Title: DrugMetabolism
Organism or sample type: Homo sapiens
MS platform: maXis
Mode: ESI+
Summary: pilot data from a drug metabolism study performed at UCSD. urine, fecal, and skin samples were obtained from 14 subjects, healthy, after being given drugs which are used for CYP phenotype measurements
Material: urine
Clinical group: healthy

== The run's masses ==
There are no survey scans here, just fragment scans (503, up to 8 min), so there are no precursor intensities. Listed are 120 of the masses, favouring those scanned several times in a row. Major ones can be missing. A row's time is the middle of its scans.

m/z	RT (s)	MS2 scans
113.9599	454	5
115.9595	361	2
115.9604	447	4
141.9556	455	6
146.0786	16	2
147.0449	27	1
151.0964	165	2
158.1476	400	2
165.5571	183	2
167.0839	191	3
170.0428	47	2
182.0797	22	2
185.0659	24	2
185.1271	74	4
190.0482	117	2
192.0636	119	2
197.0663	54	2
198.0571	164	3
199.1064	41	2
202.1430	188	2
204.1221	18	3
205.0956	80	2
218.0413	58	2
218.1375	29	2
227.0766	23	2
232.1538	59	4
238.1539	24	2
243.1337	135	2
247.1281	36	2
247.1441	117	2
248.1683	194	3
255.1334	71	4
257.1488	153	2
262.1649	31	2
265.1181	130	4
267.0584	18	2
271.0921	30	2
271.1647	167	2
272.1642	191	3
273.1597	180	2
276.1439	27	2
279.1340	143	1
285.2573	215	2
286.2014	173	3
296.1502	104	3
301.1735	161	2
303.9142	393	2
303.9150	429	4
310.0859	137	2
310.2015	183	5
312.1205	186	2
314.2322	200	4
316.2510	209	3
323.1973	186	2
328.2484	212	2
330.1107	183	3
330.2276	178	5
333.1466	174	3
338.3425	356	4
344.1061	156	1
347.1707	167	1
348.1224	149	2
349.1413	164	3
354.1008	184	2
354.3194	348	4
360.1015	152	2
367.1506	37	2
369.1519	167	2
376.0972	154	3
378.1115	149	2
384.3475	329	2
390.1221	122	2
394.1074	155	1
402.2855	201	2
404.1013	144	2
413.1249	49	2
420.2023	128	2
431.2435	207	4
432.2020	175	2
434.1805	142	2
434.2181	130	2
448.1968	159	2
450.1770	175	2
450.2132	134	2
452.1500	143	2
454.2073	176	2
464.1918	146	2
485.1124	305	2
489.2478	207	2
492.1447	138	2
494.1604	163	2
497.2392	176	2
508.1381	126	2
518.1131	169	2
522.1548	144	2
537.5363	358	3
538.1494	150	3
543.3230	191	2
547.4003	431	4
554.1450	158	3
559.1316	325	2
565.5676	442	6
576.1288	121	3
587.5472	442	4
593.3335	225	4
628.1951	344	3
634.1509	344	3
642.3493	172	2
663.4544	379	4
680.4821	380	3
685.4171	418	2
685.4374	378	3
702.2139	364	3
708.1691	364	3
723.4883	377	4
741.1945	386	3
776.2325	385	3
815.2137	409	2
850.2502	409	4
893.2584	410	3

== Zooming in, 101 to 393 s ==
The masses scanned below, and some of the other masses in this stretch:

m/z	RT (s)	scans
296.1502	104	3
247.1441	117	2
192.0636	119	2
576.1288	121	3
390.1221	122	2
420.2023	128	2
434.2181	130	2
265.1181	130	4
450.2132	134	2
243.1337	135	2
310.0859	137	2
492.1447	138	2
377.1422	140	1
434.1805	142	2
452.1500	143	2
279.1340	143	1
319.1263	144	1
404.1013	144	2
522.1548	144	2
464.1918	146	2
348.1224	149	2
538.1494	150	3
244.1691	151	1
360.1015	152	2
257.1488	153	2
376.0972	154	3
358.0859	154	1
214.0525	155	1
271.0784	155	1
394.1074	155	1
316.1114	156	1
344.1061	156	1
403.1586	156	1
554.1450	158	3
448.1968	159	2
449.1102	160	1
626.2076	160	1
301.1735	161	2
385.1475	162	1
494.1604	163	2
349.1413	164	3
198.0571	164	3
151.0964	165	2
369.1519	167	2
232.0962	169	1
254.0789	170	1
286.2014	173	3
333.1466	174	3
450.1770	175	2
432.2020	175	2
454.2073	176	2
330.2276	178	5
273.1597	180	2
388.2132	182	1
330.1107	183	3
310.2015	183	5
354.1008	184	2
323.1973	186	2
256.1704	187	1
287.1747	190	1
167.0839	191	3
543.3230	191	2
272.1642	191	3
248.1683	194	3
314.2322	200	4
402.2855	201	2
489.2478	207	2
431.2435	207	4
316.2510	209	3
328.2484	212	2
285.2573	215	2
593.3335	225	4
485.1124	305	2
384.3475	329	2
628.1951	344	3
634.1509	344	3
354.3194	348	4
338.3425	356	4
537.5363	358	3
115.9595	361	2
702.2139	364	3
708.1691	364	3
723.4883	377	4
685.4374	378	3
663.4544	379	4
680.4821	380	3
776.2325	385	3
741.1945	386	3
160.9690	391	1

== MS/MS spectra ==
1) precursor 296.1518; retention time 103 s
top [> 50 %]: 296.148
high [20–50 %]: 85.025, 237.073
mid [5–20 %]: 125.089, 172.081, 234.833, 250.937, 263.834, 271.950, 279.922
Tentative composition C15H22NO5+. This scan alone may not settle the call.

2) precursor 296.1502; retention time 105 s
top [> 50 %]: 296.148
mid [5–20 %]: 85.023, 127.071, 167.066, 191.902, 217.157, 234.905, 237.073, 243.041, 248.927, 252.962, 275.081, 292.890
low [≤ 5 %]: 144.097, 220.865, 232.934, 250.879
Tentative composition C15H22NO5+. This scan alone may not settle the call.

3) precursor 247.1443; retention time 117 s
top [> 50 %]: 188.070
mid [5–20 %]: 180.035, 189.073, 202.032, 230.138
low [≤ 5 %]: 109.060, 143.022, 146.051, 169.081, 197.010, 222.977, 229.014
Tentative composition C14H19N2O2+.
Assigned peaks: 188.070 = C11H10NO2+ loss of C3H9N

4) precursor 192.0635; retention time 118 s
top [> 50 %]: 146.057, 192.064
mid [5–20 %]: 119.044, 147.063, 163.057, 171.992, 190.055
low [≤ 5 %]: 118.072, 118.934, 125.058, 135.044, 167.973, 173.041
Composition C10H10NO3+; not identified further. This scan alone may not settle the call.

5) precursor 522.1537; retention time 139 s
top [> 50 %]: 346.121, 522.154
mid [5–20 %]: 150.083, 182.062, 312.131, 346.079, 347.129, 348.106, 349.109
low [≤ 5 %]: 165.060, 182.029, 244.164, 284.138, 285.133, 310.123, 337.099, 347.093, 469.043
C23H28N3O9S+; most likely C23H27N3O9S as [M+H]+. No structure assigned. Class: Organooxygen compounds. This scan alone may not settle the call.
Assigned peaks: 522.154 = C23H28N3O9S+ precursor | 346.121 = C17H20N3O3S+ | 284.138 = C16H18N3O2+ | 182.062 = C9H12NOS+

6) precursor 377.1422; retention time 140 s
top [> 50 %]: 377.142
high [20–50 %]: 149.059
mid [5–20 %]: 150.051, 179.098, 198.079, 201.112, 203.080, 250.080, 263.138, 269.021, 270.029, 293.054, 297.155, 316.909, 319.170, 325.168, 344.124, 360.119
[M+H]+ of C17H20N4O6; probably Riboflavin, Cc1cc2nc3c(=O)[nH]c(=O)nc-3n(CC(O)C(O)C(O)CO)c2cc1C or a near isomer. This scan alone may not settle the call.
Possible structures for C17H20N4O6 [M+H]+ (probability): Riboflavin, Cc1cc2nc3c(=O)[nH]c(=O)nc-3n(CC(O)C(O)C(O)CO)c2cc1C 32% | Cc1ccc2c(nc3c(=O)[nH]c(=O)nc-3n2CC(O)C(O)C(O)CO)c1C 4% | something else 64%
Assigned peaks: 377.142 = C17H21N4O6+ precursor | 360.119 = C17H18N3O6+ loss of NH3 | 263.138 = C14H19N2O3+ | 250.080 = C11H12N3O4+ | 203.080 = C11H11N2O2+ | 150.051 = C3H8N3O4+ | 149.059 = C9H9O2+

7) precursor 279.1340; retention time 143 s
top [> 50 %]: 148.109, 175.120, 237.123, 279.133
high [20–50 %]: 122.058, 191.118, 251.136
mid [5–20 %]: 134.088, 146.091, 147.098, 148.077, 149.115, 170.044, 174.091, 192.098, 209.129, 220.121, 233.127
Tentative composition C14H19N2O4+. This scan alone may not settle the call.

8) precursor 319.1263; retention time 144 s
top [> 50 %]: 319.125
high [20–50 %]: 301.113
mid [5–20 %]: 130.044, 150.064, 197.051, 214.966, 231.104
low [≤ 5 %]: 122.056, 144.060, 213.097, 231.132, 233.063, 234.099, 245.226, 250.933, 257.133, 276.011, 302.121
Tentative composition C14H20N2NaO5+. This scan alone may not settle the call.
Assigned peaks: 319.125 = C14H20N2NaO5+ precursor | 301.113 = C14H18N2NaO4+ loss of H2O | 197.051 = C6H10N2NaO4+ | 122.056 = C5H9NNaO+

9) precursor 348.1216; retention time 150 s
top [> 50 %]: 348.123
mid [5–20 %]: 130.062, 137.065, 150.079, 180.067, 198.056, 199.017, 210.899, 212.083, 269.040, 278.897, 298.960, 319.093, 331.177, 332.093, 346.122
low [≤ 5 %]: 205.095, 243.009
Tentative composition C21H18NO4+. This scan alone may not settle the call.

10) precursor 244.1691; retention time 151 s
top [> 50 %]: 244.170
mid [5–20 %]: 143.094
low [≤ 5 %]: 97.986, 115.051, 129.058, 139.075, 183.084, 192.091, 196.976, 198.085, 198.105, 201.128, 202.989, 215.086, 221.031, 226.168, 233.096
Tentative composition C16H22NO+. This scan alone may not settle the call.

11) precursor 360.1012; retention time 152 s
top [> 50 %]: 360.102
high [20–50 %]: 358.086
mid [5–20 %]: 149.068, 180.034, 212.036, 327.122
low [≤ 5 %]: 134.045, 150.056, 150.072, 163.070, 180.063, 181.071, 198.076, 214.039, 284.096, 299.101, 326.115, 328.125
Tentatively Omeprazole sulfide 5-carboxylic acid, COc1ccc2nc(SCc3ncc(C(=O)O)c(OC)c3C)[nH]c2c1 (C17H17N3O4S, [M+H]+). Class: Benzimidazoles.
Possible structures for C17H17N3O4S [M+H]+ (probability): Omeprazole sulfide 5-carboxylic acid, COc1ccc2nc(SCc3ncc(C(=O)O)c(OC)c3C)[nH]c2c1 63% | COC(=O)c1cnc(CSc2nc3ccc(OC)cc3[nH]2)cc1OC (in silico) 5% | COC(=O)c1c[nH]c(CSc2nc3ccc(OC)cc3[nH]2)c(C)c1=O (in silico) 3% | something else 29%
Assigned peaks: 360.102 = C17H18N3O4S+ precursor | 326.115 = C17H16N3O4+ loss of H2S | 299.101 = C16H15N2O4+ loss of CH3NS | 212.036 = C9H10NO3S+ | 198.076 = C9H12NO4+ | 180.063 = C9H10NO3+ | 163.070 = C5H11N2O4+ | 134.045 = C4H8NO4+

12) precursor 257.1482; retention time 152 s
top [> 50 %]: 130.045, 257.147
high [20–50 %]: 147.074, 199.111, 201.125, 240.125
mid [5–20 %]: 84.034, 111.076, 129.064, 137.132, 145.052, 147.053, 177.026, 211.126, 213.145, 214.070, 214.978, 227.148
Tentative composition C12H21N2O4+. Some main peaks are unassigned, so the spectrum may be mixed.

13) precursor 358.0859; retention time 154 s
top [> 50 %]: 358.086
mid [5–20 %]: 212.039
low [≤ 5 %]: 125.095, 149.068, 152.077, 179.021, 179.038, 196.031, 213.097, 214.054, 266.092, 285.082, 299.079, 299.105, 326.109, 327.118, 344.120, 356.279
Tentative composition C17H16N3O4S+. This scan alone may not settle the call.

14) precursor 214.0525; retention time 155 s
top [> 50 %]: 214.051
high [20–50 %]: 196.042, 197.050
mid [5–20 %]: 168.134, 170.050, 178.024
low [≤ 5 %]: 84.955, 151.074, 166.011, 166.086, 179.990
C9H12NO3S+; most likely C9H11NO3S as [M+H]+. No structure assigned.
Possible structures for C9H11NO3S [M+H]+ (probability): COc1cc2c(cc1OC)S(=O)CN2 (in silico) 19% | something else 81%
Assigned peaks: 214.051 = C9H12NO3S+ precursor | 196.042 = C9H10NO2S+ loss of H2O | 166.086 = C9H12NO2+ loss of OS | 151.074 = C9H11O2+ loss of HNOS

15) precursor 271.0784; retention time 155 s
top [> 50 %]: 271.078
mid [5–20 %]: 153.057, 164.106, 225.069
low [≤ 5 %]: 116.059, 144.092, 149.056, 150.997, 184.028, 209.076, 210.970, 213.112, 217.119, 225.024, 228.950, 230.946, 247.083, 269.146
Composition C10H16NaO7+; not identified further. This scan alone may not settle the call.

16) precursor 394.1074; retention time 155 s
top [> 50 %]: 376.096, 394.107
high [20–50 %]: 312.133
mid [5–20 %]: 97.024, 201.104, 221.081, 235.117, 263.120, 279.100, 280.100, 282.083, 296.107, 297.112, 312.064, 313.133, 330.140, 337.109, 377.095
Tentative composition C17H20N3O6S+. Another ion of the same compound would help confirm this.
Assigned peaks: 394.107 = C17H20N3O6S+ precursor | 376.096 = C17H18N3O5S+ loss of H2O | 330.140 = C17H20N3O4+ loss of O2S | 312.133 = C17H18N3O3+ loss of H2O3S | 296.107 = C13H18N3O3S+ loss of C4H2O3 | 280.100 = C14H18NO3S+ | 263.120 = C14H19N2OS+

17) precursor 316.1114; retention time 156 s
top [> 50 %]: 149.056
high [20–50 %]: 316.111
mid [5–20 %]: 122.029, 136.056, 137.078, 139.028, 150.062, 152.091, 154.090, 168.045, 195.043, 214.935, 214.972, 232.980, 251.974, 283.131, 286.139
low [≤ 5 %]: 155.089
C16H18N3O2S+; most likely C16H17N3O2S as [M+H]+. No structure assigned. Class: Benzimidazoles. This scan alone may not settle the call.
Assigned peaks: 316.111 = C16H18N3O2S+ precursor | 195.043 = C13H7O2+ | 168.045 = C11H6NO+

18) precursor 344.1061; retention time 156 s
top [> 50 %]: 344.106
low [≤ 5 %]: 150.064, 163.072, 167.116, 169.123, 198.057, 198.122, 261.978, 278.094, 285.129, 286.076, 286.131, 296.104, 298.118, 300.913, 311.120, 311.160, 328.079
Tentative composition C17H18N3O3S+. This scan alone may not settle the call.

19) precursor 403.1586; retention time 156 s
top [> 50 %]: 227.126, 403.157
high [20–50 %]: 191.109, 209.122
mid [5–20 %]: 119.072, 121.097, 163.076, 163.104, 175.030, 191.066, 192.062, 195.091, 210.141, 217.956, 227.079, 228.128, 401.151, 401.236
Composition C16H28NaO10+; not identified further. This scan alone may not settle the call.
Assigned peaks: 191.066 = C9H12NaO3+ | 163.076 = C10H11O2+

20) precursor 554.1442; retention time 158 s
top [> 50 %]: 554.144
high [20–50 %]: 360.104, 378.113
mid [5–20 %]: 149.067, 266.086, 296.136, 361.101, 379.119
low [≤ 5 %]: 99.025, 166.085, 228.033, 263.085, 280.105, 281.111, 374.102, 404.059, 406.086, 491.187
C23H28N3O11S+; most likely C23H27N3O11S as [M+H]+. No structure assigned. Class: Benzimidazoles.
Assigned peaks: 554.144 = C23H28N3O11S+ precursor | 296.136 = C17H18N3O2+ | 280.105 = C16H14N3O2+ | 166.085 = C9H12NO2+ | 99.025 = C5H7S+

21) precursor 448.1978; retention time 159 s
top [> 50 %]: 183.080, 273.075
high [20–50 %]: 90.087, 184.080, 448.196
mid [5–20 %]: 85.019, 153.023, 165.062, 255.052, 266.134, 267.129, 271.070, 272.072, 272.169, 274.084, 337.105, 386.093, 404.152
Tentative composition C23H30NO8+. This scan alone may not settle the call.
Assigned peaks: 448.196 = C23H30NO8+ precursor | 337.105 = C20H17O5+ | 273.075 = C15H13O5+ | 184.080 = C5H14NO6+ | 183.080 = C13H11O+

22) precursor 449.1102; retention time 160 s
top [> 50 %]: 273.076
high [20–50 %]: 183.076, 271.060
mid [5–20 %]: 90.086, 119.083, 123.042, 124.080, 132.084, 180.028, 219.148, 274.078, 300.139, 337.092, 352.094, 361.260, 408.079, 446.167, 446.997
Tentative composition C21H21O11+. This scan alone may not settle the call.
Assigned peaks: 337.092 = C16H17O8+ | 273.076 = C15H13O5+ | 271.060 = C15H11O5+ | 123.042 = C7H7O2+

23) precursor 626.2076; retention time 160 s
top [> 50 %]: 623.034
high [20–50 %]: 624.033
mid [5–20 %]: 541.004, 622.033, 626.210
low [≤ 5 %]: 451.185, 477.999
Composition C28H36NO15+; not identified further. This scan alone may not settle the call. Some main peaks are unassigned, so the spectrum may be mixed.

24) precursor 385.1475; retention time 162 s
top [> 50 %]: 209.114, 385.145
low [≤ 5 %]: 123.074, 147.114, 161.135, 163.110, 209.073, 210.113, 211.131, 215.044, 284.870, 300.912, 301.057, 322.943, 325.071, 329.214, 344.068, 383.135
C16H26NaO9+; most likely C16H26O9 as [M+Na]+. No structure assigned. This scan alone may not settle the call.
Assigned peaks: 385.145 = C16H26NaO9+ precursor | 209.114 = C10H18NaO3+

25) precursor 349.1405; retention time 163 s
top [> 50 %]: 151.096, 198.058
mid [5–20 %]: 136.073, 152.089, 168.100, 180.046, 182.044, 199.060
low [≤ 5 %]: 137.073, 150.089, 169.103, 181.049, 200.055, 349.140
Tentative composition C20H22NaO4+. Another ion of the same compound would help confirm this. Some main peaks are unassigned, so the spectrum may be mixed.

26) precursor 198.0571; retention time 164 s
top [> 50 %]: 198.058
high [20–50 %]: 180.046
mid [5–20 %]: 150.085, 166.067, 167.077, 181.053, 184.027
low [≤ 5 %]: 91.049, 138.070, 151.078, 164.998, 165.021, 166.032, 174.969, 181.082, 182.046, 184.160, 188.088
Tentative composition C9H12NO2S+.

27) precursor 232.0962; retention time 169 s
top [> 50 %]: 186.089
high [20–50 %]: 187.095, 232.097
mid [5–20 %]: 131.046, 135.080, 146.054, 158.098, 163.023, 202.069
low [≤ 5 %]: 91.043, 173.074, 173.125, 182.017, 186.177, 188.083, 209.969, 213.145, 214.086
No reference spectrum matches. Formula candidates: C13H14NO3+, score 0.85. Top candidate: [M+H]+ of C13H13NO3. If C13H14NO3+: peaks explained: 214.086 C13H12NO2+, 186.089 C12H12NO+, 135.080 C9H11O+. Precursor loses CH2O2 to 186.089.

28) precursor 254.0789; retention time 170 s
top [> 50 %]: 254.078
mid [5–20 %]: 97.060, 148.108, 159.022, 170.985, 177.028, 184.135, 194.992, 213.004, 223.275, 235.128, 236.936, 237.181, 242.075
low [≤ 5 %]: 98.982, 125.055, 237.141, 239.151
Composition C13H13NNaO3+; not identified further. Another ion of the same compound would help confirm this.

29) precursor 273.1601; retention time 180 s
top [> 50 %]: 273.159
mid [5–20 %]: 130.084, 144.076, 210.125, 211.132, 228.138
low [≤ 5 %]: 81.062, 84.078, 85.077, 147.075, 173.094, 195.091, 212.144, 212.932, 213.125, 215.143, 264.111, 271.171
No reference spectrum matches. No confident formula. Precursor loses CH3NO to 228.138. Fragments with one fitting formula: 85.077 C4H9N2+.

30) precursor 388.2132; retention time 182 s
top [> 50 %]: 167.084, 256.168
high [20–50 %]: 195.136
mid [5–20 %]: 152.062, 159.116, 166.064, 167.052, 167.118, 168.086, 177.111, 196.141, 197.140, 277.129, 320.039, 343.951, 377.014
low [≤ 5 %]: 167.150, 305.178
Tentative composition C22H30NO5+.
Assigned peaks: 256.168 = C17H22NO+ | 195.136 = C12H19O2+ | 167.084 = C13H11+ | 166.064 = C12H8N+ | 159.116 = C12H15+

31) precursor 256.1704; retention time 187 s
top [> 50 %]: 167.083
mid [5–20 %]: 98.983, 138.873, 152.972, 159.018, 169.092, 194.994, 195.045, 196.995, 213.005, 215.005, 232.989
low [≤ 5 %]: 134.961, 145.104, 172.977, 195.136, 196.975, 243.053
Composition C17H22NO+; not identified further. Class: Benzene and substituted derivatives. This scan alone may not settle the call.
Assigned peaks: 167.083 = C13H11+ loss of C4H11NO

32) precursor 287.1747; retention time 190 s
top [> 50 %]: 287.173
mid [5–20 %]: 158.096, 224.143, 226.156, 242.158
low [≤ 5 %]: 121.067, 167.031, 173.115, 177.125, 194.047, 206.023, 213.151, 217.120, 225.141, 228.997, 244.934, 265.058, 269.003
Tentative composition C17H23N2O2+.

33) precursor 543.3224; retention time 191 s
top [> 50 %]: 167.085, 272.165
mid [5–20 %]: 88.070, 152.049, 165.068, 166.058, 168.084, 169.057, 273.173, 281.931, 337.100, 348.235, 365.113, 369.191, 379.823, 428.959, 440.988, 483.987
Likely Diphenhydramine-N-oxide, C[N+](C)([O-])CCOC(c1ccccc1)c1ccccc1 (C17H21NO2, [2M+H]+). Class: Benzene and substituted derivatives. Another ion of the same compound would help confirm this.
Assigned peaks: 272.165 = C17H22NO2+ | 167.085 = C13H11+ (*C(c1ccccc1)c1ccccc1) | 165.068 = C13H9+ | 152.049 = C11H6N+

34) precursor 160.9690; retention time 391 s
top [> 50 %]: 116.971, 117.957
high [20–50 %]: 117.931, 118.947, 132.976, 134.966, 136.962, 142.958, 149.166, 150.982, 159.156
Likely inorganic or metal-containing ion. This scan alone may not settle the call.

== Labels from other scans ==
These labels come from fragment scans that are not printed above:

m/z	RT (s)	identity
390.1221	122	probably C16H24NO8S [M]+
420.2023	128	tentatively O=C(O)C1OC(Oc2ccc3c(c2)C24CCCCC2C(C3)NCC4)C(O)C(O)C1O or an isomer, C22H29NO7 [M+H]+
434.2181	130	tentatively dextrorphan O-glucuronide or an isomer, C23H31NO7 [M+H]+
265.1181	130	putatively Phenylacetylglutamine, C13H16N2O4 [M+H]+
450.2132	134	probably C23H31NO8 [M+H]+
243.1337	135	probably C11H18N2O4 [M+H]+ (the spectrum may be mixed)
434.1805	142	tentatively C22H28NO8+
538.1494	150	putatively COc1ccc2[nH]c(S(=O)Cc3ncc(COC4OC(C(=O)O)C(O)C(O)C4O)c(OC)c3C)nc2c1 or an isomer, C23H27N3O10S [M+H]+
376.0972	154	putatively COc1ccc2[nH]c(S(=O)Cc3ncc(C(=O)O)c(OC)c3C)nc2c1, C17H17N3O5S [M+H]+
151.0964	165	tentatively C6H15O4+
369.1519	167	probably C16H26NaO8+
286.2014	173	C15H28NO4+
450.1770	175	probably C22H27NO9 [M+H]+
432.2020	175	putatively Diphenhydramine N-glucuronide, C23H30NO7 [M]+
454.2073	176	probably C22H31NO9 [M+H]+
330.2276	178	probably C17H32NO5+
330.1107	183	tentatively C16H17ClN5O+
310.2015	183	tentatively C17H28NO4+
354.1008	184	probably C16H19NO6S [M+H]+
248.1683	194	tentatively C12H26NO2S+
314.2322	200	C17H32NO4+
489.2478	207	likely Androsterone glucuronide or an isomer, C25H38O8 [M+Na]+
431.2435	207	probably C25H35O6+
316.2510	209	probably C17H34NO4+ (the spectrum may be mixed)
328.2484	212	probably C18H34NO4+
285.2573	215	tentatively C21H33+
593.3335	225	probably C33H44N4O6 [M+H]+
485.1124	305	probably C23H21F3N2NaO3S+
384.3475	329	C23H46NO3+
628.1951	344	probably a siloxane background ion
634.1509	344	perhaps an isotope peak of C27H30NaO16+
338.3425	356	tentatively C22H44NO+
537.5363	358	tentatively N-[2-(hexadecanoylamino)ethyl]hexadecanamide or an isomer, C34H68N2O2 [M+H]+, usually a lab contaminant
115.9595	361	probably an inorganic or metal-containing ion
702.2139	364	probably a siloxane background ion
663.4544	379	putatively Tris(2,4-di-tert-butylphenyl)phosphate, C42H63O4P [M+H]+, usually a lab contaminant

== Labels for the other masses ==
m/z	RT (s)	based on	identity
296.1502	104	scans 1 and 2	tentatively C15H22NO5+
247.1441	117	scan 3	tentatively C14H19N2O2+
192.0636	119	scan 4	probably C10H10NO3+
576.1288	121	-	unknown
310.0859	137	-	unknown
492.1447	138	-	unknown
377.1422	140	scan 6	likely Riboflavin or an isomer, C17H20N4O6 [M+H]+
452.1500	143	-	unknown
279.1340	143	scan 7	tentatively C14H19N2O4+
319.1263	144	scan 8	tentatively C14H20N2NaO5+
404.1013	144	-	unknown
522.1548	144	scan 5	probably C23H27N3O9S [M+H]+
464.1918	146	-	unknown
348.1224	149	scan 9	tentatively C21H18NO4+
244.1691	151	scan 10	tentatively C16H22NO+
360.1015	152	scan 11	tentatively Omeprazole sulfide 5-carboxylic acid, C17H17N3O4S [M+H]+
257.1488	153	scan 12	tentatively C12H21N2O4+ (the spectrum may be mixed)
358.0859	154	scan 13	tentatively C17H16N3O4S+
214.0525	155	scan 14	probably C9H11NO3S [M+H]+
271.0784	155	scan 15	probably C10H16NaO7+
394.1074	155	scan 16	tentatively C17H20N3O6S+
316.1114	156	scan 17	probably C16H17N3O2S [M+H]+
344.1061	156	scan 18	tentatively C17H18N3O3S+
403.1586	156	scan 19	probably C16H28NaO10+
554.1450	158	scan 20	probably C23H27N3O11S [M+H]+
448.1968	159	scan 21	tentatively C23H30NO8+
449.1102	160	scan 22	tentatively C21H21O11+
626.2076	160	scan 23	probably C28H36NO15+ (the spectrum may be mixed)
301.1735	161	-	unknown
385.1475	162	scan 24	probably C16H26O9 [M+Na]+
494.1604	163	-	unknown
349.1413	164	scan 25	tentatively C20H22NaO4+ (the spectrum may be mixed)
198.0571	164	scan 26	tentatively C9H12NO2S+
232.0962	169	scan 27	unknown
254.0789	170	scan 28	probably C13H13NNaO3+
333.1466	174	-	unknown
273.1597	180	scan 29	unknown
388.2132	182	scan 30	tentatively C22H30NO5+
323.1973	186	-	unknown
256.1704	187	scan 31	probably C17H22NO+
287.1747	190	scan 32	tentatively C17H23N2O2+
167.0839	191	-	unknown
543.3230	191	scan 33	likely Diphenhydramine-N-oxide, C17H21NO2 [2M+H]+
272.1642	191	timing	probably [M+H]+ of the molecule that gives 543.3230 (likely Diphenhydramine-N-oxide)
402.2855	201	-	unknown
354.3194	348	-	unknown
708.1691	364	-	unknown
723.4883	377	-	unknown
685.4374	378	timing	probably [M+Na]+ of the molecule that gives 663.4544 (putatively Tris(2,4-di-tert-butylphenyl)phosphate), usually a lab contaminant
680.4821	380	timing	probably [M+NH4]+ of the molecule that gives 663.4544 (putatively Tris(2,4-di-tert-butylphenyl)phosphate), usually a lab contaminant
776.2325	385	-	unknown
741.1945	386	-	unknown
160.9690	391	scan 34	probably an inorganic or metal-containing ion

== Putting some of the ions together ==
- At 191 s, 2 masses probably come from one molecule, likely Diphenhydramine-N-oxide (C17H21NO2): 543.3230 [2M+H]+ and 272.1642 [M+H]+.
- At 379 s, 3 masses probably come from one molecule, putatively Tris(2,4-di-tert-butylphenyl)phosphate (C42H63O4P), usually a lab contaminant: 663.4544 [M+H]+, 685.4374 [M+Na]+ and 680.4821 [M+NH4]+.